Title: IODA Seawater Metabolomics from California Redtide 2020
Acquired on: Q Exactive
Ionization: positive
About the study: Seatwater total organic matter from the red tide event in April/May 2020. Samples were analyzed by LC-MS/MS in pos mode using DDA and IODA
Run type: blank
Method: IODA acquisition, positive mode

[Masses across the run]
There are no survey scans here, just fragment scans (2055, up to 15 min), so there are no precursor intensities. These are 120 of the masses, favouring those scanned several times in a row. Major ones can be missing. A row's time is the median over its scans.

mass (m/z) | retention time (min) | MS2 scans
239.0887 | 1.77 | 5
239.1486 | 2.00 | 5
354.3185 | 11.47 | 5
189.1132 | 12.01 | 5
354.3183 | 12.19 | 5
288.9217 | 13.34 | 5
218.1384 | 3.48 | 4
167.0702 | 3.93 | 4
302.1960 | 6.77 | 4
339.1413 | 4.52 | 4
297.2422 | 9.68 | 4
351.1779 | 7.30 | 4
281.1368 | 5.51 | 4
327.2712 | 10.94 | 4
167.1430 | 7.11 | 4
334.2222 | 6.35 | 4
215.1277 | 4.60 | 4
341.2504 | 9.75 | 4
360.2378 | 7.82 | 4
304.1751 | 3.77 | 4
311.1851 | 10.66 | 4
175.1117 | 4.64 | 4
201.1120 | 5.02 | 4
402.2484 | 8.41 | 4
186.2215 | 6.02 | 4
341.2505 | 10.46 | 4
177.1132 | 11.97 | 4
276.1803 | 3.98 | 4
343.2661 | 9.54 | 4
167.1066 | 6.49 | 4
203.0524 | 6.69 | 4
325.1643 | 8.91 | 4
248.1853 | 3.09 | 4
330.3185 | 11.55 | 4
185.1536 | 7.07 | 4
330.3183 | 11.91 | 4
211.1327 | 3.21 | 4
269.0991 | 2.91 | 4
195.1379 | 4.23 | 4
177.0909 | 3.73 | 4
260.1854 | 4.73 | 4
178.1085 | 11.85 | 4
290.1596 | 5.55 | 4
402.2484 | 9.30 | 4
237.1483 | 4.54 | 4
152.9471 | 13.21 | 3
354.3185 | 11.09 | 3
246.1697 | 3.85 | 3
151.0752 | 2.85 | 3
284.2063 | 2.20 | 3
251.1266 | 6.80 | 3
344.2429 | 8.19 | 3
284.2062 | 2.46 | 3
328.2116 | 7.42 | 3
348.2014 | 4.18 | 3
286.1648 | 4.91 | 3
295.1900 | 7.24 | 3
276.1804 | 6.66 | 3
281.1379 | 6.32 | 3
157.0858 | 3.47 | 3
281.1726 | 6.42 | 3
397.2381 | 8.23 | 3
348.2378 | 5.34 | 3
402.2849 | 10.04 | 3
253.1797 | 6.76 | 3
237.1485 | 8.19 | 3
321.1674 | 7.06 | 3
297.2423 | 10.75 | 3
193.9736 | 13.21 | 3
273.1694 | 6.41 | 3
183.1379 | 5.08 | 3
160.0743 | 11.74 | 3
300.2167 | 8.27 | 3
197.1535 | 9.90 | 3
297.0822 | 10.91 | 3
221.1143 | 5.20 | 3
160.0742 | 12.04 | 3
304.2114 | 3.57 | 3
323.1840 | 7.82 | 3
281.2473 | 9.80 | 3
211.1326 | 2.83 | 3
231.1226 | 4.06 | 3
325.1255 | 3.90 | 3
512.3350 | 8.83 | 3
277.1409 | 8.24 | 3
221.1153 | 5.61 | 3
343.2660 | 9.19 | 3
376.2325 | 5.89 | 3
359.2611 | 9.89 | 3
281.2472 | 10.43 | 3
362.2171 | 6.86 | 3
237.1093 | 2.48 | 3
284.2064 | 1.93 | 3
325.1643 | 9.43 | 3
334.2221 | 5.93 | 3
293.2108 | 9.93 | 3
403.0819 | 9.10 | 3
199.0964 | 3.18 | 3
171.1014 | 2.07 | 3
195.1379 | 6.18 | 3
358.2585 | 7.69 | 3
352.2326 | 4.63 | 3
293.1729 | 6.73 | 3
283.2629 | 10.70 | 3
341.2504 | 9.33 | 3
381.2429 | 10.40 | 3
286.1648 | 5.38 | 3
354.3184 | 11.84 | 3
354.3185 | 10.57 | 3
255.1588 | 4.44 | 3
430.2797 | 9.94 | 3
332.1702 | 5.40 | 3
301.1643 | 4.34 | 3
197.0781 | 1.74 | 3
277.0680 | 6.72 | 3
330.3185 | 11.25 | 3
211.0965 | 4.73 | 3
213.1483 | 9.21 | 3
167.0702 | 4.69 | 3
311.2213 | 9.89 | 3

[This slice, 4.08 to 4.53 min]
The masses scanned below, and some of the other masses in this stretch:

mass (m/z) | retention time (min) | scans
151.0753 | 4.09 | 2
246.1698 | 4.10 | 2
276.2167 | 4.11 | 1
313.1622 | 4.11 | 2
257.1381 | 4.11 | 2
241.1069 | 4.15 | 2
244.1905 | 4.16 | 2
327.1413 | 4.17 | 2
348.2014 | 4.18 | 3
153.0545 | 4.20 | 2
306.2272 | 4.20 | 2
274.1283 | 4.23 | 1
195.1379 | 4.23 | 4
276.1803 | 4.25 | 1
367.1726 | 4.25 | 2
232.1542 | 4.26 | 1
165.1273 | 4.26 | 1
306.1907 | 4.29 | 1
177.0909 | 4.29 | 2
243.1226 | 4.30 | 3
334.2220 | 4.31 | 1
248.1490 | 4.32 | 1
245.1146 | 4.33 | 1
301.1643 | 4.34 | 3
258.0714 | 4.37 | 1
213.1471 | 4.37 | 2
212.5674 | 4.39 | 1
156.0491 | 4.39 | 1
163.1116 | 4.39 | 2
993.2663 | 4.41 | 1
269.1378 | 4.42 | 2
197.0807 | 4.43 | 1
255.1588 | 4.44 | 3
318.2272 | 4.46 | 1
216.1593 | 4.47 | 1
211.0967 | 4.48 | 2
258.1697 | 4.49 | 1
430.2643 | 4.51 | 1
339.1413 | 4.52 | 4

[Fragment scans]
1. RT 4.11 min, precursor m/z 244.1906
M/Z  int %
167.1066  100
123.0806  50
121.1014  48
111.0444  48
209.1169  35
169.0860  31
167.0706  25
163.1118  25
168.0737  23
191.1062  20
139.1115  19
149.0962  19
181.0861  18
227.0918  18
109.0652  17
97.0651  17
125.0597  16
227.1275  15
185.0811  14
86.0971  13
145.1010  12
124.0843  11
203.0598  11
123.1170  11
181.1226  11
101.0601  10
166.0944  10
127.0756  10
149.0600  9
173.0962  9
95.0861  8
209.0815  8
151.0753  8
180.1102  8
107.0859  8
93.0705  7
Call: C13H26NO3+; most likely C13H22O3 as [M+NH4]+. No structure assigned.
Assigned peaks: m/z 181.1226 C11H17O2+ | m/z 167.1066 C10H15O2+ | m/z 163.1118 C11H15O+ | m/z 149.0962 C10H13O+ | m/z 145.1010 C11H13+ | m/z 139.1115 C9H15O+ | m/z 127.0756 C7H11O2+ | m/z 125.0597 C7H9O2+ | m/z 123.1170 C9H15+ | m/z 111.0444 C6H7O2+ | m/z 109.0652 C7H9O+ | m/z 107.0859 C8H11+ | m/z 101.0601 C5H9O2+ | m/z 97.0651 C6H9O+ | m/z 95.0861 C7H11+ | m/z 93.0705 C7H9+

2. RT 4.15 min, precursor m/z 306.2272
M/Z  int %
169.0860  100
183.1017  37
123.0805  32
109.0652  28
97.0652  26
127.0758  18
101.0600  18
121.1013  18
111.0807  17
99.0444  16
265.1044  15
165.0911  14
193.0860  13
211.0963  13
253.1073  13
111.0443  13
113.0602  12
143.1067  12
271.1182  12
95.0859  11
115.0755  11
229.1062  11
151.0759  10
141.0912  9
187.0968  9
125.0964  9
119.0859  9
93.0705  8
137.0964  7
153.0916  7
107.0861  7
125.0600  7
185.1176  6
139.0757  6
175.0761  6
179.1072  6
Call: Best ion formula, uncertain: C15H32NO5+. The call may need more than this one scan.
Assigned peaks: m/z 165.0911 C10H13O2+ | m/z 153.0916 C9H13O2+ | m/z 151.0759 C9H11O2+ | m/z 143.1067 C8H15O2+ | m/z 141.0912 C8H13O2+ | m/z 139.0757 C8H11O2+ | m/z 127.0758 C7H11O2+ | m/z 125.0964 C8H13O+ | m/z 125.0600 C7H9O2+ | m/z 119.0859 C9H11+ | m/z 115.0755 C6H11O2+ | m/z 113.0602 C6H9O2+ | m/z 111.0807 C7H11O+ | m/z 111.0443 C6H7O2+ | m/z 109.0652 C7H9O+ | m/z 107.0861 C8H11+ | m/z 101.0600 C5H9O2+ | m/z 99.0444 C5H7O2+ | m/z 97.0652 C6H9O+ | m/z 95.0859 C7H11+ | m/z 93.0705 C7H9+

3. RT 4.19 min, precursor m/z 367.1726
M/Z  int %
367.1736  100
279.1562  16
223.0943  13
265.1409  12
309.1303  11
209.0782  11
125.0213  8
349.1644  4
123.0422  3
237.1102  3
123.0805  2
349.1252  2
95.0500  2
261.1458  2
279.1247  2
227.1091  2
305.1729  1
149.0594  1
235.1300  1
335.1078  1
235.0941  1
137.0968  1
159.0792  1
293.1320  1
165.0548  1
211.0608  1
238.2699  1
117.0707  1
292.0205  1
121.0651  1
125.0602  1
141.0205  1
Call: C17H28NaO7+; most likely C17H28O7 as [M+Na]+. No structure assigned.
Assigned peaks: m/z 367.1736 C17H28NaO7+ precursor | m/z 349.1644 C17H26NaO6+ (loss of H2O) | m/z 305.1729 C16H26NaO4+ (loss of CH2O3) | m/z 279.1247 C15H19O5+ | m/z 265.1409 C13H22NaO4+ | m/z 261.1458 C14H22NaO3+ | m/z 237.1102 C11H18NaO4+ | m/z 235.0941 C11H16NaO4+ | m/z 223.0943 C10H16NaO4+ | m/z 211.0608 C10H11O5+ | m/z 209.0782 C9H14NaO4+ | m/z 165.0548 C9H9O3+ | m/z 159.0792 C9H12NaO+ | m/z 149.0594 C9H9O2+ | m/z 125.0602 C7H9O2+ | m/z 125.0213 C4H6NaO3+ | m/z 123.0422 C5H8NaO2+ | m/z 121.0651 C8H9O+ | m/z 117.0707 C9H9+ | m/z 95.0500 C6H7O+

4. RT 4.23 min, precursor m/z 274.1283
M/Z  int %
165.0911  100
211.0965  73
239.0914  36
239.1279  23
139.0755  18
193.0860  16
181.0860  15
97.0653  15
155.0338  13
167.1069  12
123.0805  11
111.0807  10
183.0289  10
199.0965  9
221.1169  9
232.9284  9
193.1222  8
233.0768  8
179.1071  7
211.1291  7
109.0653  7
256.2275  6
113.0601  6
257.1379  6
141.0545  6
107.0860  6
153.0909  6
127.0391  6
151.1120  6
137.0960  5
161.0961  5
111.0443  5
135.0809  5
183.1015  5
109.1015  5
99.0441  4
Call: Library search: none. Candidate ion formulas, none certain: C12H20NO6+ 0.84. If C12H20NO6+: fragment formulas: 239.0914 C12H15O5+, 211.0965 C11H15O4+, 199.0965 C10H15O4+, 193.0860 C11H13O3+, 183.1015 C10H15O3+, 181.0860 C10H13O3+, 179.1071 C11H15O2+, 167.1069 C10H15O2+, 165.0911 C10H13O2+, 161.0961 C11H13O+, 155.0338 C7H7O4+, 153.0909 C9H13O2+, 151.1120 C10H15O+, 141.0545 C7H9O3+, 139.0755 C8H11O2+, 127.0391 C6H7O3+, 113.0601 C6H9O2+, 111.0807 C7H11O+, 111.0443 C6H7O2+, 109.1015 C8H13+, 109.0653 C7H9O+, 107.0860 C8H11+, 99.0441 C5H7O2+, 97.0653 C6H9O+. Precursor loses H2O + NH3 to 239.0914.

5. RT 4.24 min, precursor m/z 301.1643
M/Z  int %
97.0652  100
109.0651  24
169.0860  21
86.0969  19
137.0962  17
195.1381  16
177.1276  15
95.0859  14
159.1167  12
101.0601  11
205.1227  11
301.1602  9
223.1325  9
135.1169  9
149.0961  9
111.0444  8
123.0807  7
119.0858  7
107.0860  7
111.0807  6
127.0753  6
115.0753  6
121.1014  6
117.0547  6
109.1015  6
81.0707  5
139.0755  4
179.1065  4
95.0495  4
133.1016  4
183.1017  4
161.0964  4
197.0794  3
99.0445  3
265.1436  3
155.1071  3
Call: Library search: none. No formula scored well. By mass alone: 135.1169 C10H15+, 119.0858 C9H11+, 117.0547 C5H9O3+, 111.0807 C7H11O+, 111.0444 C6H7O2+, 109.1015 C8H13+, 109.0651 C7H9O+, 107.0860 C8H11+, 101.0601 C5H9O2+, 97.0652 C6H9O+, 95.0859 C7H11+, 86.0969 C5H12N+, 81.0707 C6H9+.

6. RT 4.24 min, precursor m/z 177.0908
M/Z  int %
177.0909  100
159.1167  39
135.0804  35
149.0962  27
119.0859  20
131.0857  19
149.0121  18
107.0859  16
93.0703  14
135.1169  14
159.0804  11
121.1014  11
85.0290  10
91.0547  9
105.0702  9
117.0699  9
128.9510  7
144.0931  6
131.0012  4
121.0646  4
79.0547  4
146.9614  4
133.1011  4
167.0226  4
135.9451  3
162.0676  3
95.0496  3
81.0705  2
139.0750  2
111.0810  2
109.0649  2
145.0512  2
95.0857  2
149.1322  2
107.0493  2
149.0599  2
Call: The ion is C11H13O2+.
Assigned peaks: m/z 177.0909 C11H13O2+ precursor | m/z 159.0804 C11H11O+ (loss of H2O) | m/z 149.0962 C10H13O+ (loss of CO) | m/z 149.0599 C9H9O2+ (loss of C2H4) | m/z 139.0750 C8H11O2+ (loss of C3H2) | m/z 131.0857 C10H11+ (loss of CH2O2) | m/z 121.0646 C8H9O+ (loss of C3H4O) | m/z 119.0859 C9H11+ (loss of C2H2O2) | m/z 117.0699 C9H9+ (loss of C2H4O2) | m/z 111.0810 C7H11O+ (loss of C4H2O) | m/z 109.0649 C7H9O+ (loss of C4H4O) | m/z 107.0859 C8H11+ (loss of C3H2O2) | m/z 107.0493 C7H7O+ (loss of C4H6O) | m/z 105.0702 C8H9+ (loss of C3H4O2) | m/z 95.0857 C7H11+ (loss of C4H2O2) | m/z 95.0496 C6H7O+ (loss of C5H6O) | m/z 93.0703 C7H9+ (loss of C4H4O2) | m/z 91.0547 C7H7+ (loss of C4H6O2) | m/z 85.0290 C4H5O2+ (loss of C7H8) | m/z 81.0705 C6H9+ (loss of C5H4O2) | m/z 79.0547 C6H7+ (loss of C5H6O2)

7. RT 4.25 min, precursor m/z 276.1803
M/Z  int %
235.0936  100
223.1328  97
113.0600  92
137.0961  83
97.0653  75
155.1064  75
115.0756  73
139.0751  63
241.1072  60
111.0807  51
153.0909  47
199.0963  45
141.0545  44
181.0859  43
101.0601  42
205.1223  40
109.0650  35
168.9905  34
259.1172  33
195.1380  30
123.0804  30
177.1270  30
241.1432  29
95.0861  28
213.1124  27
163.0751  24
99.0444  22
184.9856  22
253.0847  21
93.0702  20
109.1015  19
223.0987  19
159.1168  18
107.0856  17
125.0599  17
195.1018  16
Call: C13H26NO5+; most likely C13H22O5 as [M+NH4]+. No structure assigned.
Assigned peaks: m/z 241.1432 C13H21O4+ (loss of H2O + NH3) | m/z 223.1328 C13H19O3+ (loss of 2 H2O + NH3) | m/z 213.1124 C11H17O4+ | m/z 205.1223 C13H17O2+ | m/z 199.0963 C10H15O4+ | m/z 195.1380 C12H19O2+ | m/z 195.1018 C11H15O3+ | m/z 181.0859 C10H13O3+ | m/z 177.1270 C12H17O+ | m/z 163.0751 C10H11O2+ | m/z 159.1168 C12H15+ | m/z 155.1064 C9H15O2+ | m/z 141.0545 C7H9O3+ | m/z 139.0751 C8H11O2+ | m/z 125.0599 C7H9O2+ | m/z 115.0756 C6H11O2+ | m/z 113.0600 C6H9O2+ | m/z 111.0807 C7H11O+ | m/z 109.1015 C8H13+ | m/z 109.0650 C7H9O+ | m/z 107.0856 C8H11+ | m/z 101.0601 C5H9O2+ | m/z 99.0444 C5H7O2+ | m/z 97.0653 C6H9O+ | m/z 95.0861 C7H11+ | m/z 93.0702 C7H9+

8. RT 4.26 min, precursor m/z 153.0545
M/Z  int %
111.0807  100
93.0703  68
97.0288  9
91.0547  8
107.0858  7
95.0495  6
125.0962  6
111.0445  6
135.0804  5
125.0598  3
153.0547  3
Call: The ion is C8H9O3+. Much of the strong signal is not assigned to this ion.

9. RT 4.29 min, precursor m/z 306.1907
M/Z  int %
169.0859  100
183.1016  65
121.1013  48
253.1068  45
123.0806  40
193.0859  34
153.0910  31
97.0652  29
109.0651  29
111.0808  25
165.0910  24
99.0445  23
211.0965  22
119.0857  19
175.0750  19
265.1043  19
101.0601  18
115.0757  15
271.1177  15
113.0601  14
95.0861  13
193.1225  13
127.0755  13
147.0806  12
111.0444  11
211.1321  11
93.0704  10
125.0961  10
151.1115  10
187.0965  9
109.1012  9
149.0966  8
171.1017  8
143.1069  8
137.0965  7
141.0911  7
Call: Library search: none. Candidate ion formulas, none certain: C14H28NO6+ 0.25. By mass alone: 149.0966 C10H13O+, 143.1069 C8H15O2+, 119.0857 C9H11+, 115.0757 C6H11O2+, 113.0601 C6H9O2+, 111.0808 C7H11O+, 109.1012 C8H13+, 109.0651 C7H9O+, 101.0601 C5H9O2+, 99.0445 C5H7O2+, 97.0652 C6H9O+, 95.0861 C7H11+, 93.0704 C7H9+.

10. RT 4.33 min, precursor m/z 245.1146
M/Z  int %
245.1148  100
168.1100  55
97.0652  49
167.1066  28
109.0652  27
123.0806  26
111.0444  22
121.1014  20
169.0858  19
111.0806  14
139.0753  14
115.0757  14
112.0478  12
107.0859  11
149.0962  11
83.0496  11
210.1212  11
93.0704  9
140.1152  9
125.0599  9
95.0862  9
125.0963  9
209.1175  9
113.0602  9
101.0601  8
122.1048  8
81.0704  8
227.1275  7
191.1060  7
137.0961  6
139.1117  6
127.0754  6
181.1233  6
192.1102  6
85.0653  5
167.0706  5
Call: C13H18NaO3+; most likely C13H18O3 as [M+Na]+. No structure assigned.
Assigned peaks: m/z 245.1148 C13H18NaO3+ precursor | m/z 209.1175 C12H17O3+ (loss of CHNa) | m/z 181.1233 C11H17O2+ (loss of C2HNaO) | m/z 169.0858 C9H13O3+ (loss of C4H5Na) | m/z 167.1066 C10H15O2+ (loss of C3H3NaO) | m/z 167.0706 C9H11O3+ (loss of C4H7Na) | m/z 149.0962 C10H13O+ (loss of C3H5NaO2) | m/z 139.1117 C9H15O+ | m/z 139.0753 C8H11O2+ | m/z 127.0754 C7H11O2+ | m/z 125.0963 C8H13O+ | m/z 125.0599 C7H9O2+ | m/z 115.0757 C6H11O2+ | m/z 113.0602 C6H9O2+ | m/z 111.0806 C7H11O+ | m/z 111.0444 C6H7O2+ | m/z 109.0652 C7H9O+ | m/z 107.0859 C8H11+ | m/z 101.0601 C5H9O2+ | m/z 97.0652 C6H9O+ | m/z 95.0862 C7H11+ | m/z 93.0704 C7H9+ | m/z 85.0653 C5H9O+ | m/z 83.0496 C5H7O+ | m/z 81.0704 C6H9+

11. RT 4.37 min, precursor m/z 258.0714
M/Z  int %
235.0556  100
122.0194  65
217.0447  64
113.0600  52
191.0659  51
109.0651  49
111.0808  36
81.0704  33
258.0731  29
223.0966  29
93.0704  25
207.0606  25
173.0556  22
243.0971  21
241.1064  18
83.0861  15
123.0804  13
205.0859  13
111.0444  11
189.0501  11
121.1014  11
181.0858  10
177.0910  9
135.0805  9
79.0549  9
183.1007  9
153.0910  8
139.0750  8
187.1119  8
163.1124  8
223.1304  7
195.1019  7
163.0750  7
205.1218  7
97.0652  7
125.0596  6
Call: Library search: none. No formula scored well. By mass alone: 173.0556 C6H9N2O4+, 79.0549 C6H7+.

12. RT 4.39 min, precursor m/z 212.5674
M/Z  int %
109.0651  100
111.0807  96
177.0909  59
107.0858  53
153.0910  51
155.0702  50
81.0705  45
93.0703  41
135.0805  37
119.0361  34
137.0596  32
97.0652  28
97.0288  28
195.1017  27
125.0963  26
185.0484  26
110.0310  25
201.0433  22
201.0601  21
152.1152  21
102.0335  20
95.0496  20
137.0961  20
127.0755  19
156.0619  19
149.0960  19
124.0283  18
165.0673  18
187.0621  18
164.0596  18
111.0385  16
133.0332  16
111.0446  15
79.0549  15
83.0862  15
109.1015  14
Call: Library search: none. No formula scored well.

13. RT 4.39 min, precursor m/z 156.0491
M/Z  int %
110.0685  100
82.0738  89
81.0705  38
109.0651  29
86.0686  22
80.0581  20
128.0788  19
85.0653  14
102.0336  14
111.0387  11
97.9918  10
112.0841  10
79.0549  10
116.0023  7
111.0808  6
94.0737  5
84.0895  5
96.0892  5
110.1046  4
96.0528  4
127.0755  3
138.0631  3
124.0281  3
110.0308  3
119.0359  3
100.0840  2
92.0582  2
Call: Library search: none. No formula scored well. By mass alone: 109.0651 C7H9O+, 81.0705 C6H9+, 79.0549 C6H7+.

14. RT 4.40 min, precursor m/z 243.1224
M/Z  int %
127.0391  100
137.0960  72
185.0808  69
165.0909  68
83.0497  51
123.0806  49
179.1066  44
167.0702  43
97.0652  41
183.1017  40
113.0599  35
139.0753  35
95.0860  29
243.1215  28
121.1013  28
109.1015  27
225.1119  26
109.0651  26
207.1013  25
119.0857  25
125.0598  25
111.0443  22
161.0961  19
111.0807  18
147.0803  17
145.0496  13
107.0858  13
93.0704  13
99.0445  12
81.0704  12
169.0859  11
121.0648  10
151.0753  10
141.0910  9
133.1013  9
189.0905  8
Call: C12H19O5+; most likely C12H18O5 as [M+H]+. No structure assigned.
Assigned peaks: m/z 243.1215 C12H19O5+ precursor | m/z 225.1119 C12H17O4+ (loss of H2O) | m/z 207.1013 C12H15O3+ (loss of 2 H2O) | m/z 185.0808 C9H13O4+ (loss of C3H6O) | m/z 183.1017 C10H15O3+ (loss of C2H4O2) | m/z 179.1066 C11H15O2+ (loss of CH2O2 + H2O) | m/z 169.0859 C9H13O3+ (loss of C3H6O2) | m/z 167.0702 C9H11O3+ (loss of C3H8O2) | m/z 165.0909 C10H13O2+ (loss of C2H6O3) | m/z 161.0961 C11H13O+ | m/z 151.0753 C9H11O2+ (loss of C3H8O3) | m/z 147.0803 C10H11O+ | m/z 145.0496 C6H9O4+ (loss of C6H10O) | m/z 141.0910 C8H13O2+ | m/z 139.0753 C8H11O2+ | m/z 127.0391 C6H7O3+ | m/z 125.0598 C7H9O2+ | m/z 121.0648 C8H9O+ | m/z 119.0857 C9H11+ | m/z 113.0599 C6H9O2+ | m/z 111.0807 C7H11O+ | m/z 111.0443 C6H7O2+ | m/z 109.1015 C8H13+ | m/z 109.0651 C7H9O+ | m/z 107.0858 C8H11+ | m/z 99.0445 C5H7O2+ | m/z 97.0652 C6H9O+ | m/z 95.0860 C7H11+ | m/z 93.0704 C7H9+ | m/z 83.0497 C5H7O+ | m/z 81.0704 C6H9+

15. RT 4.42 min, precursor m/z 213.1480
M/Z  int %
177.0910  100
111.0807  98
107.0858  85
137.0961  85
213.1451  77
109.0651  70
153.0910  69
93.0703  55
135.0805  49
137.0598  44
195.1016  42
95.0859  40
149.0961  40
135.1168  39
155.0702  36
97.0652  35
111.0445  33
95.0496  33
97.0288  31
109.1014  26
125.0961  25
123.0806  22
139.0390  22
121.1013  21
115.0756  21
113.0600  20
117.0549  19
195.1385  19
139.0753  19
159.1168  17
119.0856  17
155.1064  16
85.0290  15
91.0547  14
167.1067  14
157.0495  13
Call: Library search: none. No formula scored well. Precursor loses H2O to 195.1385, C2H6O to 167.1067, 3 H2O to 159.1168. By mass alone: 135.1168 C10H15+, 117.0549 C5H9O3+, 115.0756 C6H11O2+, 113.0600 C6H9O2+, 111.0807 C7H11O+, 111.0445 C6H7O2+, 109.1014 C8H13+, 109.0651 C7H9O+, 107.0858 C8H11+, 97.0652 C6H9O+, 97.0288 C5H5O2+, 95.0859 C7H11+, 95.0496 C6H7O+, 93.0703 C7H9+, 85.0290 C4H5O2+.

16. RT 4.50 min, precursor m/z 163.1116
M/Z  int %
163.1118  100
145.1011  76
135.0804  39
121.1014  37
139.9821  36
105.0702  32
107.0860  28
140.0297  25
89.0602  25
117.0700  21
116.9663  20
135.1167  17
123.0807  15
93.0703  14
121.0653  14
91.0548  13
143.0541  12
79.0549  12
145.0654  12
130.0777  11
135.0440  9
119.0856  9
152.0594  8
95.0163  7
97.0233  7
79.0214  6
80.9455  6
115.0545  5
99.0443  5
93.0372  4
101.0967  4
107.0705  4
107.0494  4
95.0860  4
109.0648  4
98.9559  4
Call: The ion is C11H15O+.
Assigned peaks: m/z 163.1118 C11H15O+ precursor | m/z 145.1011 C11H13+ (loss of H2O) | m/z 135.1167 C10H15+ (loss of CO) | m/z 130.0777 C10H10+• | m/z 121.0653 C8H9O+ (loss of C3H6) | m/z 119.0856 C9H11+ (loss of C2H4O) | m/z 117.0700 C9H9+ (loss of C2H6O) | m/z 115.0545 C9H7+ | m/z 109.0648 C7H9O+ (loss of C4H6) | m/z 107.0860 C8H11+ (loss of C3H4O) | m/z 107.0494 C7H7O+ (loss of C4H8) | m/z 105.0702 C8H9+ (loss of C3H6O) | m/z 95.0860 C7H11+ (loss of C4H4O) | m/z 93.0703 C7H9+ (loss of C4H6O) | m/z 91.0548 C7H7+ (loss of C4H8O) | m/z 79.0549 C6H7+ (loss of C5H8O)

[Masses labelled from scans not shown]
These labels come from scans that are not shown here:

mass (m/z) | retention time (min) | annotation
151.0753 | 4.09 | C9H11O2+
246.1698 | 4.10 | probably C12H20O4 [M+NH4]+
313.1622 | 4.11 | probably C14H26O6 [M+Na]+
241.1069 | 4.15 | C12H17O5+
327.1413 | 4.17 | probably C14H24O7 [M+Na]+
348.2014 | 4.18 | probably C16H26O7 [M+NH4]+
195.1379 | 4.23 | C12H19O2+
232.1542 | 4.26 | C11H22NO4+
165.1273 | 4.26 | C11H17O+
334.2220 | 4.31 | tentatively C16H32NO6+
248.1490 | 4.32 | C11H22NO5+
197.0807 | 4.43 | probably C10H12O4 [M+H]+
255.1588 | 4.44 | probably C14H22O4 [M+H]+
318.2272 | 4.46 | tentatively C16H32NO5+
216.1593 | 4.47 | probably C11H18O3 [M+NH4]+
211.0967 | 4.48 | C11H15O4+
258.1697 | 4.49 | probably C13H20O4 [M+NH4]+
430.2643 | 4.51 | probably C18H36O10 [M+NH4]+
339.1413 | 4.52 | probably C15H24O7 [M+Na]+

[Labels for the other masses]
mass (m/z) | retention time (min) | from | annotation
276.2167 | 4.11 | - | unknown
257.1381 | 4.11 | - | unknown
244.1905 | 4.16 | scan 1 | probably C13H22O3 [M+NH4]+
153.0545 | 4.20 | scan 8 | probably C8H9O3+ (the spectrum may be mixed)
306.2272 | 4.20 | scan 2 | tentatively C15H32NO5+
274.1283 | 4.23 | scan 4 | unknown
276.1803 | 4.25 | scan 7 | probably C13H22O5 [M+NH4]+
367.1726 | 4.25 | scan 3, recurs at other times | probably C17H28O7 [M+Na]+ (perhaps background, or a peak's tail)
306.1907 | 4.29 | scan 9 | unknown
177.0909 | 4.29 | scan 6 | C11H13O2+
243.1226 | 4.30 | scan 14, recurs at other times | probably C12H18O5 [M+H]+ (perhaps background, or a peak's tail)
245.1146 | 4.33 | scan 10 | probably C13H18O3 [M+Na]+
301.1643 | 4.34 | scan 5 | unknown
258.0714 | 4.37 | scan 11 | unknown
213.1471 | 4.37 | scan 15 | unknown
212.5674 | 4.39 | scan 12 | unknown
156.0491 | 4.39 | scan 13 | unknown
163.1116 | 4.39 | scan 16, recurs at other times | C11H15O+ (perhaps background, or a peak's tail)
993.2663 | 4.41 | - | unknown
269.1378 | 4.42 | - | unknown